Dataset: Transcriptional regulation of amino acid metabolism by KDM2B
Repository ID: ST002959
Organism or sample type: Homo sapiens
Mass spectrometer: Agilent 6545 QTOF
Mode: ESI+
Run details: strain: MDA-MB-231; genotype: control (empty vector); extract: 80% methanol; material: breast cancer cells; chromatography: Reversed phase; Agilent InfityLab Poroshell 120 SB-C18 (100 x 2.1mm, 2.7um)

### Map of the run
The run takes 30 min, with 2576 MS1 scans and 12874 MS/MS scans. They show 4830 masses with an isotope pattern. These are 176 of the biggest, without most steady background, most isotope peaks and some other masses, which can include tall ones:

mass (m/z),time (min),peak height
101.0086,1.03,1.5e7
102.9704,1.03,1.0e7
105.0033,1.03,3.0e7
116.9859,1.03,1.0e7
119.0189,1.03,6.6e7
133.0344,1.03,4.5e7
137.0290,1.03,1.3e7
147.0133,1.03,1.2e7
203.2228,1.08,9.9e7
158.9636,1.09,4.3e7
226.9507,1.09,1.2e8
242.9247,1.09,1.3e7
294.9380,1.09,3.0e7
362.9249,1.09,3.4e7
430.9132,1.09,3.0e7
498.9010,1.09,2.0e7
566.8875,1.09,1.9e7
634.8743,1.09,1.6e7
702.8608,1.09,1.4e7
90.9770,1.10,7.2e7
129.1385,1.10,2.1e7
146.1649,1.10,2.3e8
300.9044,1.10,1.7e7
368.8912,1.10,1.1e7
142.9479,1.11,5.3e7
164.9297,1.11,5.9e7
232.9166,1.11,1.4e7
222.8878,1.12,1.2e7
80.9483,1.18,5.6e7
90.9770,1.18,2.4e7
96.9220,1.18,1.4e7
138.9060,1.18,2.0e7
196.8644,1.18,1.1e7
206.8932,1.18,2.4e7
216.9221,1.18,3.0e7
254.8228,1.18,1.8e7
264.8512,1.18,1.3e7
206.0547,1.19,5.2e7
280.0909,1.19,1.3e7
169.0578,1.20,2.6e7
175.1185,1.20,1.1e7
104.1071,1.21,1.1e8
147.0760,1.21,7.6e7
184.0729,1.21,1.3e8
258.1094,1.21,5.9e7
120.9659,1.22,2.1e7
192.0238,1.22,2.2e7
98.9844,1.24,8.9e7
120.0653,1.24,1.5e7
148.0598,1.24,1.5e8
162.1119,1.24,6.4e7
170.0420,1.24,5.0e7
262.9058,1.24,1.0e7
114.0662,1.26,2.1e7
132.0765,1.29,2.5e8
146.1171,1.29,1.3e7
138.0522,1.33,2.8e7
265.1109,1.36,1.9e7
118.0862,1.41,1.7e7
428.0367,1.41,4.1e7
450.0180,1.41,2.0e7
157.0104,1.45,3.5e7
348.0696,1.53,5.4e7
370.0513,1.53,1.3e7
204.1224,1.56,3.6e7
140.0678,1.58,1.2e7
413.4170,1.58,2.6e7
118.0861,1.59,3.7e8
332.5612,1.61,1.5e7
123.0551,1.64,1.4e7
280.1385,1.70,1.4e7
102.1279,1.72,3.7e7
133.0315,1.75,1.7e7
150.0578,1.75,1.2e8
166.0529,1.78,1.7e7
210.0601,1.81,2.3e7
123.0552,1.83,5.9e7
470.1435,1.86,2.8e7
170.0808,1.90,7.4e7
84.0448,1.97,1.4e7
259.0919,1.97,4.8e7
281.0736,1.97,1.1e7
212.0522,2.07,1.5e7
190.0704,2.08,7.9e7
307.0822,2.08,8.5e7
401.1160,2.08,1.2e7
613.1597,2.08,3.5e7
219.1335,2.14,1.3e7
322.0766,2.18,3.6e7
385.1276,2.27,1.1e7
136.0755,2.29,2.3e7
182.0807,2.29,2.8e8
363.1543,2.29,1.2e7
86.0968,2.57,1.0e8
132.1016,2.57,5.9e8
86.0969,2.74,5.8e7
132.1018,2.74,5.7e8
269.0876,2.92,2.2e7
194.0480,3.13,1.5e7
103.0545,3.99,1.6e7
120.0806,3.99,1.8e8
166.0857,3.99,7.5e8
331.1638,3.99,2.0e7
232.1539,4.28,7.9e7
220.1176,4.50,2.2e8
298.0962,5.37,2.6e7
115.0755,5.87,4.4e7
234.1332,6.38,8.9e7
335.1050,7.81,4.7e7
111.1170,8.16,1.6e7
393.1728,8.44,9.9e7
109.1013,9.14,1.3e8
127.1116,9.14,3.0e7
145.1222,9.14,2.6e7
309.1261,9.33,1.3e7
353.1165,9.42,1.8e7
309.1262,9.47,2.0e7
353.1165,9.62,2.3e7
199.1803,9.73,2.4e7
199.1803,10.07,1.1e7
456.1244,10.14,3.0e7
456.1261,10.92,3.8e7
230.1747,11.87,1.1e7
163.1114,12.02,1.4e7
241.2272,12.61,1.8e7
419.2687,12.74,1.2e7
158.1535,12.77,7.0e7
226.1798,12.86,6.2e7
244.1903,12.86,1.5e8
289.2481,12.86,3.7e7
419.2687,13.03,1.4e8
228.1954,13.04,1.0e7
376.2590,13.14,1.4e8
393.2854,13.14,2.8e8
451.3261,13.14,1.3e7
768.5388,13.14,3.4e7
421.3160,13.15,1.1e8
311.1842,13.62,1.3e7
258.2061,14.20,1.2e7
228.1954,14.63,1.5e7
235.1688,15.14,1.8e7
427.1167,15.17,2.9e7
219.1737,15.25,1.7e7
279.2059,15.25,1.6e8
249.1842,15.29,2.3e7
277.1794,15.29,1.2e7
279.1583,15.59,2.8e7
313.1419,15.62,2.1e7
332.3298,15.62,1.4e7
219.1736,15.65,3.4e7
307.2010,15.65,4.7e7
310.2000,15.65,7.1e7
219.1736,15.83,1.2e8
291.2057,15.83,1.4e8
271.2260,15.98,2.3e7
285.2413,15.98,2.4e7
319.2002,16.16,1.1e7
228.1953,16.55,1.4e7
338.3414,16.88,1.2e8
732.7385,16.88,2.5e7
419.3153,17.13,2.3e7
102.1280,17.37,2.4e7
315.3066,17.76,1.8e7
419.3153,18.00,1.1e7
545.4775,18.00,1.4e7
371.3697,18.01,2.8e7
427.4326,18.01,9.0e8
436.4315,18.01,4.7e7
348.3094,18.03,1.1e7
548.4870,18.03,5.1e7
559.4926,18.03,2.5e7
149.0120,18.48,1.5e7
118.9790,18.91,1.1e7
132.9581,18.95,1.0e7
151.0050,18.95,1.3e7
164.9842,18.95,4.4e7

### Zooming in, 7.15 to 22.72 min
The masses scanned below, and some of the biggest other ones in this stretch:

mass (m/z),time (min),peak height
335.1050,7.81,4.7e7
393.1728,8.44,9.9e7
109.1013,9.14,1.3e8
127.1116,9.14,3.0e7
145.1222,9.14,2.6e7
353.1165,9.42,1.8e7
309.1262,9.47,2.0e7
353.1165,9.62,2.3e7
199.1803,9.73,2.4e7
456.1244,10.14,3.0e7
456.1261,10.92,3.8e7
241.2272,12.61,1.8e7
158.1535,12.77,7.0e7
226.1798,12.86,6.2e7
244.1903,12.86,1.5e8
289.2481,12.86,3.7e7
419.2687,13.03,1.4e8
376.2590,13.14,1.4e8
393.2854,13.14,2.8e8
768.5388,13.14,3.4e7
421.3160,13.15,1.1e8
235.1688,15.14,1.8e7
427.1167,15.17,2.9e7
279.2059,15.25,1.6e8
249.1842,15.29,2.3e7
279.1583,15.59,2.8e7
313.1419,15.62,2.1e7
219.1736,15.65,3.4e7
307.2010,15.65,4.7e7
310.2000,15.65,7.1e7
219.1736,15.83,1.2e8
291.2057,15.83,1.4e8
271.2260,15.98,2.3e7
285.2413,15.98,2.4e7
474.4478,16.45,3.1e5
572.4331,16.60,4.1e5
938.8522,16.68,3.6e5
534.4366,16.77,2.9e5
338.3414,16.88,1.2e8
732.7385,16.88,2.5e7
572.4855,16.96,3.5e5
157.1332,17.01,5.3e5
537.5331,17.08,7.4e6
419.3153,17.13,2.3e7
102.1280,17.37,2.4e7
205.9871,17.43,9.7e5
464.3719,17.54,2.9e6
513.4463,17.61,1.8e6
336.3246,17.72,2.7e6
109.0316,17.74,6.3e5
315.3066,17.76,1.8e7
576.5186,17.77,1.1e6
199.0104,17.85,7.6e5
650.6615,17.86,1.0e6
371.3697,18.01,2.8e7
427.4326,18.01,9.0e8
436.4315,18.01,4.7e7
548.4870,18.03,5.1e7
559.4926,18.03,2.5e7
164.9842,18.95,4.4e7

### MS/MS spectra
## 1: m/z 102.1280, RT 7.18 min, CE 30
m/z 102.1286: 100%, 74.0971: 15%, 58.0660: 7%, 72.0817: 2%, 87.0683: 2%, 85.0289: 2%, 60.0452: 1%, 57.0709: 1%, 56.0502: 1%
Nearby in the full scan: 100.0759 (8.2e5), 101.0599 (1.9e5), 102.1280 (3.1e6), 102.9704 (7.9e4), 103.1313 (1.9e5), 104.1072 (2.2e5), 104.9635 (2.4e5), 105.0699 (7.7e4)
Neutral losses: C2H4 to 74.0971. Small ions: 74.0971 C4H12N+.

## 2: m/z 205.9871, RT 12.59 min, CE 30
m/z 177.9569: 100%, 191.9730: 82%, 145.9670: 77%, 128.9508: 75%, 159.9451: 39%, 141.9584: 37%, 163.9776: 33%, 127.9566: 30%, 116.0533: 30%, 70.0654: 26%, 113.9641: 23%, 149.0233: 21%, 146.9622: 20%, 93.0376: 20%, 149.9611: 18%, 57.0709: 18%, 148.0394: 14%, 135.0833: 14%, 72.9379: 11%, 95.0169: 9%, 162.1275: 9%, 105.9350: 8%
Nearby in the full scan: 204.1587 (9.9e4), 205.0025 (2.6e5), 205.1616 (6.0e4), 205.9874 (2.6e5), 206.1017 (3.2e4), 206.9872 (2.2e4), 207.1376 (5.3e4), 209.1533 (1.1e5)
Reads as inorganic or metal-containing ion.

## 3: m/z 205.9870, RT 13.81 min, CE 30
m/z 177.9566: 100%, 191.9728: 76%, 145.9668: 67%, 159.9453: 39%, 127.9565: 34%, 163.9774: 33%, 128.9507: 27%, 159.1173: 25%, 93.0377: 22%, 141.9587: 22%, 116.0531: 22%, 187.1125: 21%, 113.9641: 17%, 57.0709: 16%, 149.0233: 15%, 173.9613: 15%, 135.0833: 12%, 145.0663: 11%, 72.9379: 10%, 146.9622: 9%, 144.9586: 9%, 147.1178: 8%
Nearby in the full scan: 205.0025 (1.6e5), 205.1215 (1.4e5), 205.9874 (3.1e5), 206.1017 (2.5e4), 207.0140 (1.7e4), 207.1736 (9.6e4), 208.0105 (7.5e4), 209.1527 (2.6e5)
Reads as inorganic or metal-containing ion.

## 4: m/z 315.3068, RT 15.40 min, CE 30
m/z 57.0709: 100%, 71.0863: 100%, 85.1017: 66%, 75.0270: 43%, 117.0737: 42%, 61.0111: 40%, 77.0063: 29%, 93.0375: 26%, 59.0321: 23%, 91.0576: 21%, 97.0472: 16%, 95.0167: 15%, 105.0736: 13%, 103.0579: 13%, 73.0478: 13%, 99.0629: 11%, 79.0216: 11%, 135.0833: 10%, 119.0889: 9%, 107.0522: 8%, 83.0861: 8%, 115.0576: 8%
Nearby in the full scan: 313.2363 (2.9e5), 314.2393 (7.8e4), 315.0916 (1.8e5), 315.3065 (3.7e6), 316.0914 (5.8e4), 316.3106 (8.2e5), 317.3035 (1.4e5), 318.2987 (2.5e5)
Small ions: 85.1017 C6H13+, 83.0861 C6H11+, 71.0863 C5H11+.

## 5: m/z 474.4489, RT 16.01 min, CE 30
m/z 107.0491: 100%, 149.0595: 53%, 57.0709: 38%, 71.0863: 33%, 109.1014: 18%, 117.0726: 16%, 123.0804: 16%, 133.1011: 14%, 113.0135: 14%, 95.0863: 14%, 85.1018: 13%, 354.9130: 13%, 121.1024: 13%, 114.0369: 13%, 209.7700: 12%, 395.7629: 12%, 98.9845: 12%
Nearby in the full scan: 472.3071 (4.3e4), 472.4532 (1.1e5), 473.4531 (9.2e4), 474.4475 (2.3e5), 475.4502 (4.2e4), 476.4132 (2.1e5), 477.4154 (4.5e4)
Small ions: 133.1011 C10H13+, 123.0804 C8H11O+, 109.1014 C8H13+, 107.0491 C7H7O+, 95.0863 C7H11+, 85.1018 C6H13+.

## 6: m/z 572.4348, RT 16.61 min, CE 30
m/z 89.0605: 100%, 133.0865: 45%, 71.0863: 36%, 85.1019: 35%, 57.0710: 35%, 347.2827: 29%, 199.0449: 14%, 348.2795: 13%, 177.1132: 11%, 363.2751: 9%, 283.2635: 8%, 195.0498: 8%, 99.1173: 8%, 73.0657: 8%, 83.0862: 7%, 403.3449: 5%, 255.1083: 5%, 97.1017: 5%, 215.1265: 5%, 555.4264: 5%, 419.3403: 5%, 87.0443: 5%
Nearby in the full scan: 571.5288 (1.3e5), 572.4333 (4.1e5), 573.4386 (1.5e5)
C28H62NO10+; most likely C28H58O10 as [M+NH4]+. No structure assigned. Class: Organooxygen compounds.
Peak assignments: 57.0710 C4H9+ | 71.0863 C5H11+ | 73.0657 C4H9O+ | 83.0862 C6H11+ | 85.1019 C6H13+ | 87.0443 C4H7O2+ | 89.0605 C4H9O2+ | 97.1017 C7H13+ | 99.1173 C7H15+ | 133.0865 C6H13O3+ | 177.1132 C8H17O4+ | 195.0498 C6H11O7+ | 199.0449 C5H11O8+ | 255.1083 C9H19O8+ | 283.2635 C18H35O2+
Candidates for C28H58O10 [M+NH4]+, with the chance of each: 0.53 CCCCCCCCCCOCCOCCOCCOCCOCCOCCOCCOCCOCCO | 0.04 CC(C)CCCCCCCOCCOCCOCCOCCOCCOCCOCCOCCOCCO | 0.43 none of these

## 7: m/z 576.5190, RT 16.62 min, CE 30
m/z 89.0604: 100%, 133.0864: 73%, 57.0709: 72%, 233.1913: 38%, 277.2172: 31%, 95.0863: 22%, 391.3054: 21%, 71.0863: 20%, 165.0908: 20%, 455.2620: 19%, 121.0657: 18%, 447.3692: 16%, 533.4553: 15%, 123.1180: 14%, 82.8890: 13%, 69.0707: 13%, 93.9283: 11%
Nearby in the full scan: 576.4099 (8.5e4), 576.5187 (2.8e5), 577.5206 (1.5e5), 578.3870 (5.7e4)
Small ions: 133.0864 C6H13O3+, 95.0863 C7H11+, 89.0604 C4H9O2+.

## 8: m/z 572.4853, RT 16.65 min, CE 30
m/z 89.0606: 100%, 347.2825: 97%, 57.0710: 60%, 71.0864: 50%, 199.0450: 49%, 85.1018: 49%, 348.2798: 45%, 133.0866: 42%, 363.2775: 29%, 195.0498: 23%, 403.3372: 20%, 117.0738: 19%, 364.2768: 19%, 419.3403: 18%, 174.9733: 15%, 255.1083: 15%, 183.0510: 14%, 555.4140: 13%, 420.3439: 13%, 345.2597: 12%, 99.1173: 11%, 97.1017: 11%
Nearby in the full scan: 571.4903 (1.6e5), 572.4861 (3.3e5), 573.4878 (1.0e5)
Small ions: 133.0866 C6H13O3+, 99.1173 C7H15+, 97.1017 C7H13+, 85.1018 C6H13+.

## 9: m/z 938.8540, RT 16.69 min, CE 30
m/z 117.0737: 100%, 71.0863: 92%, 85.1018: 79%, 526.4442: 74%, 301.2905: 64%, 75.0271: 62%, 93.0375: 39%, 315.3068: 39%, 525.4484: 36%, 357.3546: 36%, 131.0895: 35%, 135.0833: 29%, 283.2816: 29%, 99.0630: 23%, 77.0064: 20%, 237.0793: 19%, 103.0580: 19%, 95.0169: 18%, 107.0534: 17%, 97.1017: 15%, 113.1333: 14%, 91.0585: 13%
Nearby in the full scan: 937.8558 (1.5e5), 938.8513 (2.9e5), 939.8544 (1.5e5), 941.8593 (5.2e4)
Small ions: 113.1333 C8H17+, 97.1017 C7H13+, 85.1018 C6H13+.

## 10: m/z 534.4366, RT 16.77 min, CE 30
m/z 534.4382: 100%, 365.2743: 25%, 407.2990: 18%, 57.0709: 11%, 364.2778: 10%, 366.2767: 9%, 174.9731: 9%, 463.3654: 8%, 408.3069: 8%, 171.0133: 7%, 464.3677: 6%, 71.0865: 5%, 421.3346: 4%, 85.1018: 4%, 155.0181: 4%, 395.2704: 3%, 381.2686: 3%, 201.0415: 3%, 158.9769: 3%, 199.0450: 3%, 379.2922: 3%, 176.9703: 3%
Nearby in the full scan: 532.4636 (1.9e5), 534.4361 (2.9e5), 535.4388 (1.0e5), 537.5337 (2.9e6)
Small ions: 85.1018 C6H13+.

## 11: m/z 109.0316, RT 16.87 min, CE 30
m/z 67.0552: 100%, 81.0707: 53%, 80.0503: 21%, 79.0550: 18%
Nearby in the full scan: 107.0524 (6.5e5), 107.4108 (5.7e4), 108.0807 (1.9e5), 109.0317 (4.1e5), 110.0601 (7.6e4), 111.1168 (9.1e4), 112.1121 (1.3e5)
Ion formula C3H9O2S+; adduct and structure open. A better scan would help confirm this.

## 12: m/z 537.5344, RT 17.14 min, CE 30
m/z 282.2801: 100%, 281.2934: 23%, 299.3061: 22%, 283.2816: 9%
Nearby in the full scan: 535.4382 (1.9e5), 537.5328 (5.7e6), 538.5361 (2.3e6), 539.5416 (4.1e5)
Tentatively N-[2-(hexadecanoylamino)ethyl]hexadecanamide, CCCCCCCCCCCCCCCC(=O)NCCNC(=O)CCCCCCCCCCCCCCC or a related isomer (C34H68N2O2, [M+H]+). Class: Fatty Acyls.
Peak assignments: 282.2801 C18H36NO+ | 299.3061 C18H39N2O+

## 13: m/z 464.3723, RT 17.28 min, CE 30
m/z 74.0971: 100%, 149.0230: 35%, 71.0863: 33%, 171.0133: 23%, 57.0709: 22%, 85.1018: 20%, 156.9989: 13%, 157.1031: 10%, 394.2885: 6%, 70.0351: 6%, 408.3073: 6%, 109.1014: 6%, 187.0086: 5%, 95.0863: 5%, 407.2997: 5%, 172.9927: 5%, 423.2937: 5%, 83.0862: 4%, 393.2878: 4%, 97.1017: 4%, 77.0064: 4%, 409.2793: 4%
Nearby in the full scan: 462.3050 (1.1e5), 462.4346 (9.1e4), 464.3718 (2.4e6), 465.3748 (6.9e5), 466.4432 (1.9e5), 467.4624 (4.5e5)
Ion formula probably C28H50NO4+.
Peak assignments: 57.0709 C4H9+ | 71.0863 C5H11+ | 74.0971 C4H12N+ | 83.0862 C6H11+ | 85.1018 C6H13+ | 95.0863 C7H11+ | 97.1017 C7H13+ | 109.1014 C8H13+ | 149.0230 C8H5O3+
Candidates for C28H46O4 [M+NH4]+, with the chance of each: 0.10 Didecyl phthalate, CCCCCCCCCCOC(=O)c1ccccc1C(=O)OCCCCCCCCCC | 0.90 none of these

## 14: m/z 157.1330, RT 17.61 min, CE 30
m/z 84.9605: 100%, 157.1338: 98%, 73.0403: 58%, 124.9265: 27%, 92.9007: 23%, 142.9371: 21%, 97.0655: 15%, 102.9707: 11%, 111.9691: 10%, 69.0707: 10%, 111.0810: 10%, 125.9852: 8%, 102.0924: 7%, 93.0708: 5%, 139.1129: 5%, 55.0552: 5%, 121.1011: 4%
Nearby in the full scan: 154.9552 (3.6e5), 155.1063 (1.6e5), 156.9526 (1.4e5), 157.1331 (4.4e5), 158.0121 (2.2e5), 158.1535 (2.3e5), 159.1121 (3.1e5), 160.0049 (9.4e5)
Ion formula probably C8H17N2O+. The call may need more than this one scan. Much of the strong signal is not assigned to this ion.

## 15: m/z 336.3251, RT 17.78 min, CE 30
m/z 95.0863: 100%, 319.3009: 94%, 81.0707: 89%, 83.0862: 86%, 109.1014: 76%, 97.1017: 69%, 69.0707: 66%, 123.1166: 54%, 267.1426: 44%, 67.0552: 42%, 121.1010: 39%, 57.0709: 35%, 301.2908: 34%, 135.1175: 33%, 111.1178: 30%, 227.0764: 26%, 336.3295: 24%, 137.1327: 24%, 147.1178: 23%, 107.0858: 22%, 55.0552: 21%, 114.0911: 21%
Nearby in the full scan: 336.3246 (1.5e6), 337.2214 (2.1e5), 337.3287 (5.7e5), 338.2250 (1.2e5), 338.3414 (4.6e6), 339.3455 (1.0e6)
C22H42NO+; most likely C22H41NO as [M+H]+. No structure assigned.
Peak assignments: 55.0552 C4H7+ | 57.0709 C4H9+ | 67.0552 C5H7+ | 69.0707 C5H9+ | 81.0707 C6H9+ | 83.0862 C6H11+ | 95.0863 C7H11+ | 97.1017 C7H13+ | 107.0858 C8H11+ | 109.1014 C8H13+ | 111.1178 C8H15+ | 114.0911 C6H12NO+ | 121.1010 C9H13+ | 123.1166 C9H15+ | 135.1175 C10H15+ | 137.1327 C10H17+ | 147.1178 C11H15+ | 301.2908 C22H37+ | 319.3009 C22H39O+ | 336.3295 C22H42NO+ precursor

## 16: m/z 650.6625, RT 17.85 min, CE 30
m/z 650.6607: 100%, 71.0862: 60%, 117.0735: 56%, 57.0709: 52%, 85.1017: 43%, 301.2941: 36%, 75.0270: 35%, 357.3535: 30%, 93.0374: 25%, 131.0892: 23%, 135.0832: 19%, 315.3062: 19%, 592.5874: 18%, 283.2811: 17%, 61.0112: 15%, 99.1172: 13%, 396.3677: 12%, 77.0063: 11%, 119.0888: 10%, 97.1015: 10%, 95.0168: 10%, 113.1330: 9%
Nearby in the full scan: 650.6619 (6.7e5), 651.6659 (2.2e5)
Small ions: 113.1330 C8H17+, 99.1172 C7H15+, 97.1015 C7H13+, 85.1017 C6H13+, 71.0862 C5H11+.

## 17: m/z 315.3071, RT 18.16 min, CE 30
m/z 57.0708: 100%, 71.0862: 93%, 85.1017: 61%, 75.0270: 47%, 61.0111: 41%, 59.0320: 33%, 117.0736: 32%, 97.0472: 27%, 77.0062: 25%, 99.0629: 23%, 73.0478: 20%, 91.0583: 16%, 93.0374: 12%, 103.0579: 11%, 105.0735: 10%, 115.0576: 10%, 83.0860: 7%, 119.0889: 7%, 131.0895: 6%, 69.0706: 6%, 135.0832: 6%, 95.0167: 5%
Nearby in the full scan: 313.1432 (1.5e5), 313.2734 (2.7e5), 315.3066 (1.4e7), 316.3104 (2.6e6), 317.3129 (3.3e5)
Small ions: 85.1017 C6H13+, 83.0860 C6H11+, 71.0862 C5H11+.

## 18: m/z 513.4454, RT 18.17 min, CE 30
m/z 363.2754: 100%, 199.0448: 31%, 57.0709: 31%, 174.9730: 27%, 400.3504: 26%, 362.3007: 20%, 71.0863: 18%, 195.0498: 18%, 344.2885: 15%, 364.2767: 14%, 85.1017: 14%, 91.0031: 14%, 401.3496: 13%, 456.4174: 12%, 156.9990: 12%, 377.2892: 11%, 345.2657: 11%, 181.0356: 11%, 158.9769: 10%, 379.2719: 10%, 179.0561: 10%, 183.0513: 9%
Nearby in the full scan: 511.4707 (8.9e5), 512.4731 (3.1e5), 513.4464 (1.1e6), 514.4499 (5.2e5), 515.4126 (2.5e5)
Ion formula probably C26H61N2O7+. Another ion of the same compound would help confirm this. Much of the strong signal is not assigned to this ion.

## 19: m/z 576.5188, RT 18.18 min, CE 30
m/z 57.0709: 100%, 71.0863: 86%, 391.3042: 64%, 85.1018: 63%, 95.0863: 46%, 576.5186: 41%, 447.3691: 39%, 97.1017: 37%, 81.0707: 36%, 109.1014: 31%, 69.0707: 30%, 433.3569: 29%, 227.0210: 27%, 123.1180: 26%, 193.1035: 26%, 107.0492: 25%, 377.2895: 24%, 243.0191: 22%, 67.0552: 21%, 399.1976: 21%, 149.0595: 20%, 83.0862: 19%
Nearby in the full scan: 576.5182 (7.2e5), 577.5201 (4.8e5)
Small ions: 109.1014 C8H13+, 107.0492 C7H7O+, 97.1017 C7H13+, 95.0863 C7H11+, 85.1018 C6H13+, 83.0862 C6H11+.

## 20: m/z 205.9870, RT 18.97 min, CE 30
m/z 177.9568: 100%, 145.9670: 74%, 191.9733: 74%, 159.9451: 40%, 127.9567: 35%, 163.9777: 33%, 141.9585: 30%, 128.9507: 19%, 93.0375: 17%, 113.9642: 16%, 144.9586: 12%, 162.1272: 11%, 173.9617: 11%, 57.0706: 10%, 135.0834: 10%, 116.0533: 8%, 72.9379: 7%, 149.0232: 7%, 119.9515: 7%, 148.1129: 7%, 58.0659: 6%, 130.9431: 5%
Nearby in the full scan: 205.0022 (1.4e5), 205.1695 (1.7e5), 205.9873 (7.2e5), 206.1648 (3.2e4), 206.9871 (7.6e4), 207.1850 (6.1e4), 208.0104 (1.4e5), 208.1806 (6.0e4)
Reads as inorganic or metal-containing ion.

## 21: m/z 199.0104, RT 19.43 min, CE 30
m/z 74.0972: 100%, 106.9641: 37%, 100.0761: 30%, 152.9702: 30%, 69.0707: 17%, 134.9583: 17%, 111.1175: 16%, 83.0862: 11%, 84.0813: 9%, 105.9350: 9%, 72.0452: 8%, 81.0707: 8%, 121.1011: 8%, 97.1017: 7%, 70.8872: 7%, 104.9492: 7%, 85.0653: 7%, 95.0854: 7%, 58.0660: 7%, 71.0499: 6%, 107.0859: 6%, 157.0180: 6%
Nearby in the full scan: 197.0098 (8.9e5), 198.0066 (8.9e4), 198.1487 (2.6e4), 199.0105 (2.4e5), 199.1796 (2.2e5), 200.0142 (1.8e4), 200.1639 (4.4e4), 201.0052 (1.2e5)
Reads as nickel adduct ion (NiC4H13O5+).

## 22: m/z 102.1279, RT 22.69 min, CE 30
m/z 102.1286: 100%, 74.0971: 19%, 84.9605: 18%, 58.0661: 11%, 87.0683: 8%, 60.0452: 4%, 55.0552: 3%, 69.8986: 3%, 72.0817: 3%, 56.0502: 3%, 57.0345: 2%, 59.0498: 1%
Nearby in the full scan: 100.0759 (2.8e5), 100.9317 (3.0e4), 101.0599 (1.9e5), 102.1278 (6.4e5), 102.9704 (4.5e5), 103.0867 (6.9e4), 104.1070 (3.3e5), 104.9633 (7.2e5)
Ion formula probably C6H16N+. Class: Organonitrogen compounds.
Peak assignments: 55.0552 C4H7+ | 58.0661 C3H8N+ | 72.0817 C4H10N+ | 74.0971 C4H12N+ | 102.1286 C6H16N+ precursor
Candidates for C6H15N [M+H]+, with the chance of each: 0.39 Triethylamine, CCN(CC)CC | 0.61 none of these

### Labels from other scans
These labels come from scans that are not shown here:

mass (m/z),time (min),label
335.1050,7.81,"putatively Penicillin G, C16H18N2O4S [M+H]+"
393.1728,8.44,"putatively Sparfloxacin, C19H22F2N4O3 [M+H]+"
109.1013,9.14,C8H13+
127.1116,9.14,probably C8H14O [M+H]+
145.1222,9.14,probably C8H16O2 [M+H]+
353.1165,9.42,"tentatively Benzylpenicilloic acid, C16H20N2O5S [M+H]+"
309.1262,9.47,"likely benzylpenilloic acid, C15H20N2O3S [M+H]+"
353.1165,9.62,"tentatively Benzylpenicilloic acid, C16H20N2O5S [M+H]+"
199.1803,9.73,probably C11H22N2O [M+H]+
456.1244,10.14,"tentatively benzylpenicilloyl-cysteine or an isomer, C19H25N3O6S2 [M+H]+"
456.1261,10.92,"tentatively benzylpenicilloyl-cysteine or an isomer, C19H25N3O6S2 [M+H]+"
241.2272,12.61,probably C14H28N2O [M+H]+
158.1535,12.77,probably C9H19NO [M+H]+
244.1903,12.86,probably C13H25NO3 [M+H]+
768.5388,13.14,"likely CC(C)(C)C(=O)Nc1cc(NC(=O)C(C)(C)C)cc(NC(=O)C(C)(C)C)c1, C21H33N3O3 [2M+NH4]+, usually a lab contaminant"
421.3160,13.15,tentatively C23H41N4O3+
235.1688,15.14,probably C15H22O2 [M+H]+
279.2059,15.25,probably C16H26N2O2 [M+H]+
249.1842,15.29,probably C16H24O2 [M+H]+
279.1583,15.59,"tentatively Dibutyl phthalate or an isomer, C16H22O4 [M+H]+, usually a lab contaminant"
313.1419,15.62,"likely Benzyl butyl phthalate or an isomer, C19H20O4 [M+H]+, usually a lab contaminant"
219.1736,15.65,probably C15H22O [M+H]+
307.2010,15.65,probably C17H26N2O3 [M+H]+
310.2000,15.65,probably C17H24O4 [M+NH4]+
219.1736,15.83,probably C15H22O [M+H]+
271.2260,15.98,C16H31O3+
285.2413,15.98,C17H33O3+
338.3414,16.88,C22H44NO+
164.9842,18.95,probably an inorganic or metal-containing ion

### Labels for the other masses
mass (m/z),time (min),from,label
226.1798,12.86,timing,probably [M+H-H2O]+ of the molecule that gives 244.1903 (C13H25NO3)
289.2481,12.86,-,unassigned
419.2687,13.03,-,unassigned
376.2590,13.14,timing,"probably [M+H]+ of the molecule that gives 768.5388 (C21H33N3O3), usually a lab contaminant"
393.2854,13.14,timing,"probably [M+NH4]+ of the molecule that gives 768.5388 (C21H33N3O3), usually a lab contaminant"
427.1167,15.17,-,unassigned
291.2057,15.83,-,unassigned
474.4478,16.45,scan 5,unassigned
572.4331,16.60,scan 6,probably C28H58O10 [M+NH4]+
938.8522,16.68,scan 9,unassigned
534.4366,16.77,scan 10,unassigned
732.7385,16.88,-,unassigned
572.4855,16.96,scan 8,unassigned
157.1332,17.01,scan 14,tentatively C8H17N2O+ (the spectrum may be mixed)
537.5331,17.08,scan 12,"tentatively N-[2-(hexadecanoylamino)ethyl]hexadecanamide or an isomer, C34H68N2O2 [M+H]+, usually a lab contaminant"
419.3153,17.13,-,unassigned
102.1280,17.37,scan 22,tentatively C6H16N+
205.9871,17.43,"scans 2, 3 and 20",probably an inorganic or metal-containing ion
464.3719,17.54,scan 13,tentatively C28H50NO4+
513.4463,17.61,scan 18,tentatively C26H61N2O7+ (the spectrum may be mixed)
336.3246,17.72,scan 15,probably C22H41NO [M+H]+
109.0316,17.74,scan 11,probably C3H9O2S+
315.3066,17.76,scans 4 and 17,unassigned
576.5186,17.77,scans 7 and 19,unassigned
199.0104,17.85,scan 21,probably a nickel adduct ion
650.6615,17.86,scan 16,unassigned
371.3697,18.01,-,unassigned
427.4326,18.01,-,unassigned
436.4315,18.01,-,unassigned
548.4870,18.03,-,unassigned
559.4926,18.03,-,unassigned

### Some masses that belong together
- At 12.86 min, 2 masses probably come from one molecule, C13H25NO3: 244.1903 [M+H]+ and 226.1798 [M+H-H2O]+.
- At 13.14 min, 3 masses probably come from one molecule, likely CC(C)(C)C(=O)Nc1cc(NC(=O)C(C)(C)C)cc(NC(=O)C(C)(C)C)c1 (C21H33N3O3), usually a lab contaminant: 768.5388 [2M+NH4]+, 376.2590 [M+H]+ and 393.2854 [M+NH4]+.